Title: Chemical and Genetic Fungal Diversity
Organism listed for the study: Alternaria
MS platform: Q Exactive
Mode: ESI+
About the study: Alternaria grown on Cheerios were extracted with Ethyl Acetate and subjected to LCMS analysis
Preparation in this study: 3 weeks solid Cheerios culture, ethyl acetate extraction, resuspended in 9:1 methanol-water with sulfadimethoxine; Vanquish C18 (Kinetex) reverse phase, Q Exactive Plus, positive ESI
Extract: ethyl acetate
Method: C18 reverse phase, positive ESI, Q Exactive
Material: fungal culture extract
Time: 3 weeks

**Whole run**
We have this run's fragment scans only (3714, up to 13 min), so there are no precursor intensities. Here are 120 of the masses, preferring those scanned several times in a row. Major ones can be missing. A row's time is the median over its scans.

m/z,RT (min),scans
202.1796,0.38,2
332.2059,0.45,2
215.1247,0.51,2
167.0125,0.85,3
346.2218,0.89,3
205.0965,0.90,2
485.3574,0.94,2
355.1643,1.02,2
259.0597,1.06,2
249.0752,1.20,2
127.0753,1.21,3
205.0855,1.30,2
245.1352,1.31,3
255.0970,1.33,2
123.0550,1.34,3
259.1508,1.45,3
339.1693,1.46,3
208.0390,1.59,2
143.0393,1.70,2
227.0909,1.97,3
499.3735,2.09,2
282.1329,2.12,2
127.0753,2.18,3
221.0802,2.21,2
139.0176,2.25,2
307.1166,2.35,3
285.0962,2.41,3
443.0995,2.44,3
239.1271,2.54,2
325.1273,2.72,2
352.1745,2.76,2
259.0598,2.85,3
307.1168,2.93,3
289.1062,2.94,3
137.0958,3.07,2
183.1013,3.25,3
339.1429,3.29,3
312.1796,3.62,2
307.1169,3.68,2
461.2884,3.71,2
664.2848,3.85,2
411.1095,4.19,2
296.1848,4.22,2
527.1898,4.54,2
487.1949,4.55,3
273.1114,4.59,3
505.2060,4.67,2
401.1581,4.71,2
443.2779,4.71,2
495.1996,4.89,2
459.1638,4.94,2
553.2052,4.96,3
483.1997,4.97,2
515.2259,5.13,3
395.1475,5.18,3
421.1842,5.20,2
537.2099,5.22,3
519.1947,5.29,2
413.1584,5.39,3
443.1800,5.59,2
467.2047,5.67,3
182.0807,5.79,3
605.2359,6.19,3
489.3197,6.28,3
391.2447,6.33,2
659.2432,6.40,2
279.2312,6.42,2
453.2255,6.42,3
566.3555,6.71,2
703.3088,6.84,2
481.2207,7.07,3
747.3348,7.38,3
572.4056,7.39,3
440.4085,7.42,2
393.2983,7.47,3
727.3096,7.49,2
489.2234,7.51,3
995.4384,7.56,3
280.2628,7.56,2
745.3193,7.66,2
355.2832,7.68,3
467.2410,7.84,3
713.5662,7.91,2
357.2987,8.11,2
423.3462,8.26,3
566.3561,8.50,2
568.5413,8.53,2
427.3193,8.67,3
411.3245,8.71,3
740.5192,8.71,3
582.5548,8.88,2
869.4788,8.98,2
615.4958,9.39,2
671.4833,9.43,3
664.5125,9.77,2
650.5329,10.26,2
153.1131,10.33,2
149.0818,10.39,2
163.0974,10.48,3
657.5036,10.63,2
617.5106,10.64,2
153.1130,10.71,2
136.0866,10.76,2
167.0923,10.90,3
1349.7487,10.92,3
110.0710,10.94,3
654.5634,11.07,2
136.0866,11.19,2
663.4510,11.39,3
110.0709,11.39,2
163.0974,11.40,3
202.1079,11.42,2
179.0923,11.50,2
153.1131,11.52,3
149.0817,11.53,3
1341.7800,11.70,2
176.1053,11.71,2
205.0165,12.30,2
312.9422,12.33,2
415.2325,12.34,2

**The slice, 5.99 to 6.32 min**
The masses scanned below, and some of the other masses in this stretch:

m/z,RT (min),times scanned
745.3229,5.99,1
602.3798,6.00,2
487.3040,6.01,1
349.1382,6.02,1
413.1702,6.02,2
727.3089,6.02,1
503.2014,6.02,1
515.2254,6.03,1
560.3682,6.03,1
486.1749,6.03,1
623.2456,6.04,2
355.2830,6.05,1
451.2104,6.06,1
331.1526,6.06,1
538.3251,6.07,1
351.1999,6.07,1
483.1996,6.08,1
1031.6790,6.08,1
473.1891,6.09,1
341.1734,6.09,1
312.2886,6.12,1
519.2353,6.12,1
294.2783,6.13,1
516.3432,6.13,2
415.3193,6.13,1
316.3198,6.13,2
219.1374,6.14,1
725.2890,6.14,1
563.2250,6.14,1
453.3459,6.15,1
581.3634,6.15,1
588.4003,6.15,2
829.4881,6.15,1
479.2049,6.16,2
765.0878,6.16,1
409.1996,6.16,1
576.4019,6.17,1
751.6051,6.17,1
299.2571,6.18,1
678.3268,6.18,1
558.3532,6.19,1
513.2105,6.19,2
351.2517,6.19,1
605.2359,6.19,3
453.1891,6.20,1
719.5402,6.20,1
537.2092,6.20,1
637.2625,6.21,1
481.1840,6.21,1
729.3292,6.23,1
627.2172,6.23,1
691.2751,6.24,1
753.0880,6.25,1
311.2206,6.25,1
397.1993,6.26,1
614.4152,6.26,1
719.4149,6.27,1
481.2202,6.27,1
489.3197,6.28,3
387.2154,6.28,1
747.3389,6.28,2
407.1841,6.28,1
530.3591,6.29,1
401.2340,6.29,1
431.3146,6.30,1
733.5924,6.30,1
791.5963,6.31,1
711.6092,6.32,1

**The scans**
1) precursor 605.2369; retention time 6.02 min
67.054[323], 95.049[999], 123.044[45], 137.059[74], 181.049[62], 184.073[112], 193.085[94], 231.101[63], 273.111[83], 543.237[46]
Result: Tentative composition C34H37O10+.
Assigned peaks: 67.054 = C5H7+ | 95.049 = C6H7O+ | 123.044 = C7H7O2+ | 137.059 = C8H9O2+ | 181.049 = C9H9O4+ | 193.085 = C11H13O3+ | 231.101 = C14H15O3+ | 273.111 = C16H17O4+ | 543.237 = C33H35O7+ (loss of CH2O3)

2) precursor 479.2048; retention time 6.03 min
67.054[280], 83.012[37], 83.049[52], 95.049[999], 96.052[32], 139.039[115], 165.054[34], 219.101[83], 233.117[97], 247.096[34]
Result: [M+H-H2O]+ of C28H32O8; a weak lead is bisorbibutenolide, CC=CC=CC(=O)C1C(C2(C)OC(=O)C(C)=C2O)C2C(=C(O)C=CC=CC)C(=O)C1(C)C(=O)C2(C)O or something close to it.
Assigned peaks: 67.054 = C5H7+ | 83.049 = C5H7O+ | 95.049 = C6H7O+ | 139.039 = C7H7O3+ | 219.101 = C13H15O3+ | 233.117 = C14H17O3+
Structure candidates for C28H32O8 [M+H-H2O]+, most likely first: bisorbibutenolide, CC=CC=CC(=O)C1C(C2(C)OC(=O)C(C)=C2O)C2C(=C(O)C=CC=CC)C(=O)C1(C)C(=O)C2(C)O (0.46) | other (0.54)

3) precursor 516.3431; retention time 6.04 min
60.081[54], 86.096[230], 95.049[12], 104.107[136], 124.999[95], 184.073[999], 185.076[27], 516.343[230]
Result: Tentative composition C27H51NO6P+.
Assigned peaks: 60.081 = C3H10N+ | 86.096 = C5H12N+ | 104.107 = C5H14NO+ | 124.999 = C2H6O4P+ | 184.073 = C5H15NO4P+ | 516.343 = precursor
Structure candidates for C27H51NO6P [M]+, most likely first: CIML B, CC1CCCCCCCCCCCCCC=CC(OP(=O)(O)OCC[N+](C)(C)C)C=CC=C(O)O1 (0.18) | other (0.82)

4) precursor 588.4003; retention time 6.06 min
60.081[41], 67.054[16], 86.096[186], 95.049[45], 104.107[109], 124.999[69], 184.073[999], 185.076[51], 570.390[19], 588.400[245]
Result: lysophosphatidylcholine; LPC 23:3; C31H58NO7P; [M+H]+.
Assigned peaks: 60.081 = C3H10N+ | 86.096 = C5H12N+ | 95.049 = C6H7O+ | 104.107 = C5H14NO+ | 124.999 = C2H6O4P+ | 184.073 = C5H15NO4P+ | 588.400 = precursor

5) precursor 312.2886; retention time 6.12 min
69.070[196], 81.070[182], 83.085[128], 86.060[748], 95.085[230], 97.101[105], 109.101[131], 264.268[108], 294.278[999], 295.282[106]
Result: A weak lead: SPB 19:2;O2, C19H37NO2, [M+H]+.
Assigned peaks: 69.070 = C5H9+ | 81.070 = C6H9+ | 83.085 = C6H11+ | 86.060 = C4H8NO+ | 95.085 = C7H11+ | 97.101 = C7H13+ | 109.101 = C8H13+ | 264.268 = C18H34N+ (loss of CH4O2) | 294.278 = C19H36NO+ (loss of H2O)

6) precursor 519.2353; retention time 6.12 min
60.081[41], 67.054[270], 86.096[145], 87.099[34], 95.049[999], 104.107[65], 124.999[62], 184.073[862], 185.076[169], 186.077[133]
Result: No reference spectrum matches. No confident formula. By mass alone: 104.107 C5H14NO+, 95.049 C6H7O+, 86.096 C5H12N+, 67.054 C5H7+.

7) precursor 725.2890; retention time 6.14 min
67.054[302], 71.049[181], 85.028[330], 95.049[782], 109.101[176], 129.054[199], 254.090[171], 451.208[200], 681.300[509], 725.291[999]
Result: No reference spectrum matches. No confident formula. Losses from the precursor: CO2 to 681.300. By mass alone: 129.054 C6H9O3+, 109.101 C8H13+, 95.049 C6H7O+, 85.028 C4H5O2+, 71.049 C4H7O+, 67.054 C5H7+.

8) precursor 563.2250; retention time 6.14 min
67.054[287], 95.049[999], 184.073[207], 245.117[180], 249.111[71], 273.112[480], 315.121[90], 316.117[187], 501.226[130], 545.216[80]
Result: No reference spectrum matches. No confident formula. By mass alone: 95.049 C6H7O+, 67.054 C5H7+.

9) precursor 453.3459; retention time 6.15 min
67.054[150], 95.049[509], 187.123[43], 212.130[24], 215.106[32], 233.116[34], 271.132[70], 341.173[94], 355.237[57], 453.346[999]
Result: Tentative composition C29H45N2O2+.
Assigned peaks: 67.054 = C5H7+ | 95.049 = C6H7O+ | 187.123 = C12H15N2+ | 215.106 = C14H15O2+ | 355.237 = C22H31N2O2+ (loss of C7H14) | 453.346 = precursor

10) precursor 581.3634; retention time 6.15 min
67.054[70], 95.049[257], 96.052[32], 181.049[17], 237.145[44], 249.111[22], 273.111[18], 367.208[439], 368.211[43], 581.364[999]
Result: C30H54NaO9+; most likely C30H54O9 as [M+Na]+. No structure assigned. This ion alone may not settle the call.
Assigned peaks: 67.054 = C5H7+ | 95.049 = C6H7O+ | 237.145 = C12H22NaO3+ | 249.111 = C14H17O4+ | 273.111 = C16H17O4+ | 367.208 = C18H32NaO6+ | 581.364 = precursor

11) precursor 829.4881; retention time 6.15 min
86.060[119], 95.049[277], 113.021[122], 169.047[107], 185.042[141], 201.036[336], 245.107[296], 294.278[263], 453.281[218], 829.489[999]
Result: C41H74NaO15+; most likely C41H74O15 as [M+Na]+. No structure assigned. Likely class: Prenol lipids.
Assigned peaks: 95.049 = C6H7O+ | 113.021 = C3H6NaO3+ | 169.047 = C6H10NaO4+ | 185.042 = C6H10NaO5+ | 201.036 = C6H10NaO6+ | 453.281 = C23H42NaO7+ | 829.489 = precursor

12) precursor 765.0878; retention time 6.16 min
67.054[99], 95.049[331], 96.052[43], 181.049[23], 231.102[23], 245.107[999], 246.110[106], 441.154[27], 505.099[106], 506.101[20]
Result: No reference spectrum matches. No confident formula. By mass alone: 95.049 C6H7O+, 67.054 C5H7+.

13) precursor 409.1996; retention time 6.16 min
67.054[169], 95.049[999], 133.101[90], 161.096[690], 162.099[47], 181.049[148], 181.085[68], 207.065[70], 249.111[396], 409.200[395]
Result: Tentative composition C25H29O5+. A better scan would help confirm this.
Assigned peaks: 67.054 = C5H7+ | 95.049 = C6H7O+ | 133.101 = C10H13+ | 161.096 = C11H13O+ | 181.049 = C9H9O4+ | 181.085 = C10H13O3+ | 207.065 = C11H11O4+ | 249.111 = C14H17O4+ (loss of C11H12O) | 409.200 = precursor

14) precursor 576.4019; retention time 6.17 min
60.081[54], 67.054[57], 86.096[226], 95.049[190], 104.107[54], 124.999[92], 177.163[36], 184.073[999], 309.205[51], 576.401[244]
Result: lysophosphatidylcholine; LPC 22:2; C30H58NO7P; [M+H]+.
Assigned peaks: 60.081 = C3H10N+ | 67.054 = C5H7+ | 86.096 = C5H12N+ | 95.049 = C6H7O+ | 104.107 = C5H14NO+ | 124.999 = C2H6O4P+ | 184.073 = C5H15NO4P+ | 309.205 = C18H29O4+ | 576.401 = precursor

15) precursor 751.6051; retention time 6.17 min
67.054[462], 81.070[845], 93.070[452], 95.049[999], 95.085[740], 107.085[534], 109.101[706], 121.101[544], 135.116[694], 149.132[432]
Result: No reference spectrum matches. Formula candidates: C45H83O8+, score 0.86. The first would be C45H82O8 as [M+H]+. Assuming C45H83O8+: assigned product ions: 149.132 C11H17+, 135.116 C10H15+, 121.101 C9H13+, 109.101 C8H13+, 107.085 C8H11+, 95.085 C7H11+, 95.049 C6H7O+, 93.070 C7H9+, 81.070 C6H9+, 67.054 C5H7+.

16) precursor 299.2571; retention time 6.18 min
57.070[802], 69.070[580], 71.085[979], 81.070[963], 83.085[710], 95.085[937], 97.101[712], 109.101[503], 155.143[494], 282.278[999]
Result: C18H35O3+; most likely C18H34O3 as [M+H]+. No structure assigned. Likely class: Fatty Acyls.
Assigned peaks: 57.070 = C4H9+ | 69.070 = C5H9+ | 71.085 = C5H11+ | 81.070 = C6H9+ | 83.085 = C6H11+ | 95.085 = C7H11+ | 97.101 = C7H13+ | 109.101 = C8H13+ (loss of C10H22O3) | 155.143 = C10H19O+ (loss of C8H16O2)
Structure candidates for C18H34O3 [M+H]+, most likely first: 9-Oxooctadecanoic acid, CCCCCCCCCC(=O)CCCCCCCC(=O)O (0.46) | 10-Oxooctadecanoic acid, CCCCCCCCC(=O)CCCCCCCCC(=O)O (0.05) | FA 18:1+1O, CCCCCCCCC1OC1CCCCCCCC(=O)O (0.04) | other (0.45)

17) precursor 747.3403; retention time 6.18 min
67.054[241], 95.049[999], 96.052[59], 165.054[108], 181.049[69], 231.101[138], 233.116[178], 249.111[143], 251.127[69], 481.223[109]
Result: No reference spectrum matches. No confident formula. By mass alone: 95.049 C6H7O+, 67.054 C5H7+.

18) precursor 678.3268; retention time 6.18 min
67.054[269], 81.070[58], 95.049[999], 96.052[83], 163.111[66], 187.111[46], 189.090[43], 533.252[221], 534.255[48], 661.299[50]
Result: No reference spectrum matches. Formula candidates: C38H48NO10+, score 0.21. By mass alone: 163.111 C11H15O+, 95.049 C6H7O+, 81.070 C6H9+, 67.054 C5H7+.

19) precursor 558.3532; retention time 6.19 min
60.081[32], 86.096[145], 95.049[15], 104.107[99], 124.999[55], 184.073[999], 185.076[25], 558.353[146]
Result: [M+H]+ of LPC 21:4, C29H52NO7P (rule-based lipid annotation).
Assigned peaks: 86.096 = C5H12N+ | 104.107 = C5H14NO+ | 124.999 = C2H6O4P+ | 184.073 = C5H15NO4P+ | 558.353 = precursor

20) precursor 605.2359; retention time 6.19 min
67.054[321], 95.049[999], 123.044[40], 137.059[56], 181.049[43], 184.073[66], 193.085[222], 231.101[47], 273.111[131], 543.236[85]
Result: Tentative composition C34H37O10+.
Assigned peaks: 67.054 = C5H7+ | 95.049 = C6H7O+ | 123.044 = C7H7O2+ | 137.059 = C8H9O2+ | 181.049 = C9H9O4+ | 193.085 = C11H13O3+ | 231.101 = C14H15O3+ | 273.111 = C16H17O4+ | 543.236 = C33H35O7+ (loss of CH2O3)

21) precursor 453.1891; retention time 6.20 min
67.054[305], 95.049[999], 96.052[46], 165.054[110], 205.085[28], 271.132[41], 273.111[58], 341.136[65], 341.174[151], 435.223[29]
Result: C26H29O7+; most likely C26H28O7 as [M+H]+. No structure assigned.
Assigned peaks: 67.054 = C5H7+ | 95.049 = C6H7O+ | 165.054 = C9H9O3+ | 271.132 = C17H19O3+ (loss of C9H10O4) | 273.111 = C16H17O4+ (loss of C10H12O3) | 341.136 = C20H21O5+ (loss of C6H8O2) | 341.174 = C21H25O4+ (loss of C5H4O3)
Structure candidates, most likely first: CC=CC=CC(O)=C1C(=O)C2(C)C3C(C(=O)CCC=CC)=C(O)C4(C)C1C1OC4(O)C3OC12O as [M+H-H2O]+ (0.13) | CC=CC=CC(O)=C1C(=O)C2(C)C(=O)C(C)(O)C1C(C(=O)c1ccc(O)c(O)c1)C2C=CC as [M+H]+ (in silico) (0.12) | other (0.75)

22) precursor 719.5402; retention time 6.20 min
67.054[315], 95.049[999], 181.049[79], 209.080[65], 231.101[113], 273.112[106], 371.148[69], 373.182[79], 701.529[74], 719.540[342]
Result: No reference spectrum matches. Formula candidates: C41H76NaO8+, score 0.41. By mass alone: 95.049 C6H7O+, 67.054 C5H7+.

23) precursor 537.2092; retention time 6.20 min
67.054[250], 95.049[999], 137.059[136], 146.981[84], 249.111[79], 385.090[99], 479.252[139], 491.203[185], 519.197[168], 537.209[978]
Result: Tentative composition C28H34NaO9+. This ion alone may not settle the call.
Assigned peaks: 67.054 = C5H7+ | 95.049 = C6H7O+ | 137.059 = C8H9O2+ | 249.111 = C14H17O4+ | 385.090 = C20H17O8+ (loss of C8H17NaO) | 491.203 = C27H32NaO7+ (loss of CH2O2) | 519.197 = C28H32NaO8+ (loss of H2O) | 537.209 = precursor

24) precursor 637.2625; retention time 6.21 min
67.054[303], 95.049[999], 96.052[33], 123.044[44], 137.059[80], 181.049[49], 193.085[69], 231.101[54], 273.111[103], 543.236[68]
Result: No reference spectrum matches. Formula candidates: C35H41O11+, score 0.56. The first would be C35H40O11 as [M+H]+. Assuming C35H41O11+: assigned ions: 543.236 C33H35O7+, 273.111 C16H17O4+, 231.101 C14H15O3+, 193.085 C11H13O3+, 181.049 C9H9O4+, 137.059 C8H9O2+, 123.044 C7H7O2+, 95.049 C6H7O+, 67.054 C5H7+.

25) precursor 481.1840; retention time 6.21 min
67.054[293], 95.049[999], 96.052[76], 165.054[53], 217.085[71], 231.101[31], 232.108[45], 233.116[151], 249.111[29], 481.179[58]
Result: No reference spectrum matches. Formula candidates: C27H29O8+, score 0.89. Assuming C27H29O8+: assigned ions: 233.116 C14H17O3+, 217.085 C13H13O3+, 165.054 C9H9O3+, 95.049 C6H7O+, 67.054 C5H7+.

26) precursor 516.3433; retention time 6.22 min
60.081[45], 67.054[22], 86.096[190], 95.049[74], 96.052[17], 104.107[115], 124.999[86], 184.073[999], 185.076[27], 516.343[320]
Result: Tentative composition C27H51NO6P+.
Assigned peaks: 60.081 = C3H10N+ | 86.096 = C5H12N+ | 95.049 = C6H7O+ | 104.107 = C5H14NO+ | 124.999 = C2H6O4P+ | 184.073 = C5H15NO4P+ | 516.343 = precursor
Structure candidates for C27H51NO6P [M]+, most likely first: CIML B, CC1CCCCCCCCCCCCCC=CC(OP(=O)(O)OCC[N+](C)(C)C)C=CC=C(O)O1 (0.18) | other (0.82)

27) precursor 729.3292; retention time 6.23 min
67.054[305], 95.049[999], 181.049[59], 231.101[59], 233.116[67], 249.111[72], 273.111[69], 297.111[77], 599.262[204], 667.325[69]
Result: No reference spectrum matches. No confident formula. By mass alone: 95.049 C6H7O+, 67.054 C5H7+.

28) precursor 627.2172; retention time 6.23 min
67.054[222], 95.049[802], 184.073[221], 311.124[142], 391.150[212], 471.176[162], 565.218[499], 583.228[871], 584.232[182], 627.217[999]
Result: C34H36NaO10+; most likely C34H36O10 as [M+Na]+. No structure assigned.
Assigned peaks: 67.054 = C5H7+ | 95.049 = C6H7O+ | 311.124 = C17H20NaO4+ | 391.150 = C22H24NaO5+ | 471.176 = C27H28NaO6+ (loss of C7H8O4) | 565.218 = C33H34NaO7+ (loss of CH2O3) | 583.228 = C33H36NaO8+ (loss of CO2) | 627.217 = precursor

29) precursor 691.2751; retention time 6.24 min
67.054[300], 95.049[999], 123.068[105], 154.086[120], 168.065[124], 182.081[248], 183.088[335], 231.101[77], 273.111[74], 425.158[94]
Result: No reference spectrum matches. Formula candidates: C39H39N4O8+, score 0.16. By mass alone: 168.065 C8H10NO3+, 154.086 C8H12NO2+, 95.049 C6H7O+, 67.054 C5H7+.

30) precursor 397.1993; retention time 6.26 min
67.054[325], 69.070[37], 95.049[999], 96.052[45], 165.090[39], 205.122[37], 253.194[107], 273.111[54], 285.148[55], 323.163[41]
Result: Tentative composition C24H29O5+.
Assigned peaks: 67.054 = C5H7+ | 95.049 = C6H7O+ | 253.194 = C19H25+ (loss of C5H4O5) | 273.111 = C16H17O4+ (loss of C8H12O) | 285.148 = C18H21O3+ (loss of C6H8O2) | 323.163 = C21H23O3+ (loss of C3H6O2)

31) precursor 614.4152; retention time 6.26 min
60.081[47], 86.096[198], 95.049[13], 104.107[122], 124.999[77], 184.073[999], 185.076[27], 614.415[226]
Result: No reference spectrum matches. No confident formula. By mass alone: 104.107 C5H14NO+, 86.096 C5H12N+.

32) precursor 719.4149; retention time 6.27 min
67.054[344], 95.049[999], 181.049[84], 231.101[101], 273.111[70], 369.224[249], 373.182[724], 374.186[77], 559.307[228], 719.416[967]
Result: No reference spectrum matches. No confident formula. By mass alone: 95.049 C6H7O+, 67.054 C5H7+.

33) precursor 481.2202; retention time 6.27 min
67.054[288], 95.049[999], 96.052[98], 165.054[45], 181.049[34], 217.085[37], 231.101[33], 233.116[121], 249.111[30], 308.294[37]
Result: Ion formula C28H33O7+; adduct and structure open.
Assigned peaks: 67.054 = C5H7+ | 95.049 = C6H7O+ | 165.054 = C9H9O3+ | 233.116 = C14H17O3+
Structure candidates for C28H32O7 [M+H]+, most likely first: CC=CC=CC(=O)C12C(=O)C(C)=C(O)C(C)(O)C1C1C(=C(O)C=CC=CC)C(=O)C2(C)C(=O)C1C (in silico) (0.08) | CC=CC=CC(=O)C12C(=O)C(C)=CC(C)(O)C1C1C(=C(O)C=CC=CC)C(=O)C2(C)C(=O)C1(C)O (0.06) | other (0.86)

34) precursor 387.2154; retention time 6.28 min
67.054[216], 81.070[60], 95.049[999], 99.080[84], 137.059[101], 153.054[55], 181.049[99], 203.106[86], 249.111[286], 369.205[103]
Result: Ion formula C23H31O5+; adduct and structure open.
Assigned peaks: 67.054 = C5H7+ | 81.070 = C6H9+ | 95.049 = C6H7O+ | 99.080 = C6H11O+ | 137.059 = C8H9O2+ | 153.054 = C8H9O3+ | 181.049 = C9H9O4+ | 203.106 = C13H15O2+ (loss of C10H16O3) | 249.111 = C14H17O4+ (loss of C9H14O) | 369.205 = C23H29O4+ (loss of H2O)

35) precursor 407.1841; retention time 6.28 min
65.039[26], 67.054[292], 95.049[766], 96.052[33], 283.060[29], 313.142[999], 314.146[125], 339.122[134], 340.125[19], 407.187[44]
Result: Tentative composition C25H27O5+.
Assigned peaks: 67.054 = C5H7+ | 95.049 = C6H7O+ | 313.142 = C19H21O4+ (loss of C6H6O) | 339.122 = C20H19O5+ (loss of C5H8) | 407.187 = precursor

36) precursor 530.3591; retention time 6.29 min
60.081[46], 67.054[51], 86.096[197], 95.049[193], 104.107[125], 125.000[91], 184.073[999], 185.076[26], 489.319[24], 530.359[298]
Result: Ion formula C28H53NO6P+; adduct and structure open.
Assigned peaks: 60.081 = C3H10N+ | 67.054 = C5H7+ | 86.096 = C5H12N+ | 95.049 = C6H7O+ | 104.107 = C5H14NO+ | 125.000 = C2H6O4P+ | 184.073 = C5H15NO4P+ | 530.359 = precursor

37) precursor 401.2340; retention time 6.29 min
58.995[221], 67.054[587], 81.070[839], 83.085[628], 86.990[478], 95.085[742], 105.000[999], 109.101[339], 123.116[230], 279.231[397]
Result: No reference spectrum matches. Formula candidates: C21H37O5S+, score 0.89. The first would be C21H36O5S as [M+H]+. Assuming C21H37O5S+: fragments: 279.231 C18H31O2+, 123.116 C9H15+, 109.101 C8H13+, 105.000 C3H5O2S+, 95.085 C7H11+, 86.990 C3H3OS+, 83.085 C6H11+, 81.070 C6H9+, 67.054 C5H7+, 58.995 C2H3S+.

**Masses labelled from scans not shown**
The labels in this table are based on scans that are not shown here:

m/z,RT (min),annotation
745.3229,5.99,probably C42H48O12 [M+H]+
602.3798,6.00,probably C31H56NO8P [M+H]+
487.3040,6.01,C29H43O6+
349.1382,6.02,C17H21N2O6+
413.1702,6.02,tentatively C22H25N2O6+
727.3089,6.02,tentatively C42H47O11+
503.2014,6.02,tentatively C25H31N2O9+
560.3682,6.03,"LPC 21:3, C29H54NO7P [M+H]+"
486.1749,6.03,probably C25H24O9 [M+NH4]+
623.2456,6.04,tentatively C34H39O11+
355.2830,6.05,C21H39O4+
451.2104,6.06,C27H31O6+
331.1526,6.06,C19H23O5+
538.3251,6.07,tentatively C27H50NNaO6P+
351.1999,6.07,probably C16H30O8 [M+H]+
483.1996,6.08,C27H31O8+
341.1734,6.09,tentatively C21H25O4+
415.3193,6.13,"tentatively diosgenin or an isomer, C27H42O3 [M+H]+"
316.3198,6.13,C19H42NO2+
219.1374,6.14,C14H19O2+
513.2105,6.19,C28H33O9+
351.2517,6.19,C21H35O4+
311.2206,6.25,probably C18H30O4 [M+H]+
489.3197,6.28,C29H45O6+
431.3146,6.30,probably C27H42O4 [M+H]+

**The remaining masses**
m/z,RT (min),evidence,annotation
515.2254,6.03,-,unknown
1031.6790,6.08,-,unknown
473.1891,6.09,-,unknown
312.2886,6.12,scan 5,"tentatively SPB 19:2;O2, C19H37NO2 [M+H]+"
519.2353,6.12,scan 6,unknown
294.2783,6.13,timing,probably [M+H-H2O]+ of the molecule that gives 312.2886 (tentatively SPB 19:2;O2)
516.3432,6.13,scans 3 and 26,tentatively C27H51NO6P+
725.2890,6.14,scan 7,unknown
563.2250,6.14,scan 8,unknown
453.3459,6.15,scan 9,tentatively C29H45N2O2+
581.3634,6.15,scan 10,probably C30H54O9 [M+Na]+
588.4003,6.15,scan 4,"LPC 23:3, C31H58NO7P [M+H]+"
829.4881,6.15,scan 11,probably C41H74O15 [M+Na]+
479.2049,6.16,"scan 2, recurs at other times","tentatively bisorbibutenolide or an isomer, C28H32O8 [M+H-H2O]+ (perhaps background, or a peak's tail)"
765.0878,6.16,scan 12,unknown
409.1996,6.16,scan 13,tentatively C25H29O5+
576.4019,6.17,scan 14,"LPC 22:2, C30H58NO7P [M+H]+"
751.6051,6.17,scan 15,unknown
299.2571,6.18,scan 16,probably C18H34O3 [M+H]+
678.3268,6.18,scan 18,unknown
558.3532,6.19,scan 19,"LPC 21:4, C29H52NO7P [M+H]+"
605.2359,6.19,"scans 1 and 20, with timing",probably [M+H]+ of the molecule that gives 627.2172 (C34H36O10)
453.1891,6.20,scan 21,probably C26H28O7 [M+H]+
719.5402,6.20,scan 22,unknown
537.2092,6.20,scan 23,tentatively C28H34NaO9+
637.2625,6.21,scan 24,unknown
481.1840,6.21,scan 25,unknown
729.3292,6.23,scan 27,unknown
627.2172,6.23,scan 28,probably C34H36O10 [M+Na]+
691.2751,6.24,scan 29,unknown
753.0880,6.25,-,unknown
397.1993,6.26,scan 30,tentatively C24H29O5+
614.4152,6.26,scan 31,unknown
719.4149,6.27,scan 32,unknown
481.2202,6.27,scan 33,C28H33O7+
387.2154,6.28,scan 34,C23H31O5+
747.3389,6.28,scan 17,unknown
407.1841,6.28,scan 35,tentatively C25H27O5+
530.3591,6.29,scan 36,C28H53NO6P+
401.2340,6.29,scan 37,unknown
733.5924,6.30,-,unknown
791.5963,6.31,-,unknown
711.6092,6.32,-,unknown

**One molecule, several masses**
- At 6.12 min, 2 masses probably come from one molecule, tentatively SPB 19:2;O2 (C19H37NO2): 312.2886 [M+H]+ and 294.2783 [M+H-H2O]+.
- At 6.23 min, 2 masses probably come from one molecule, C34H36O10: 627.2172 [M+Na]+ and 605.2359 [M+H]+.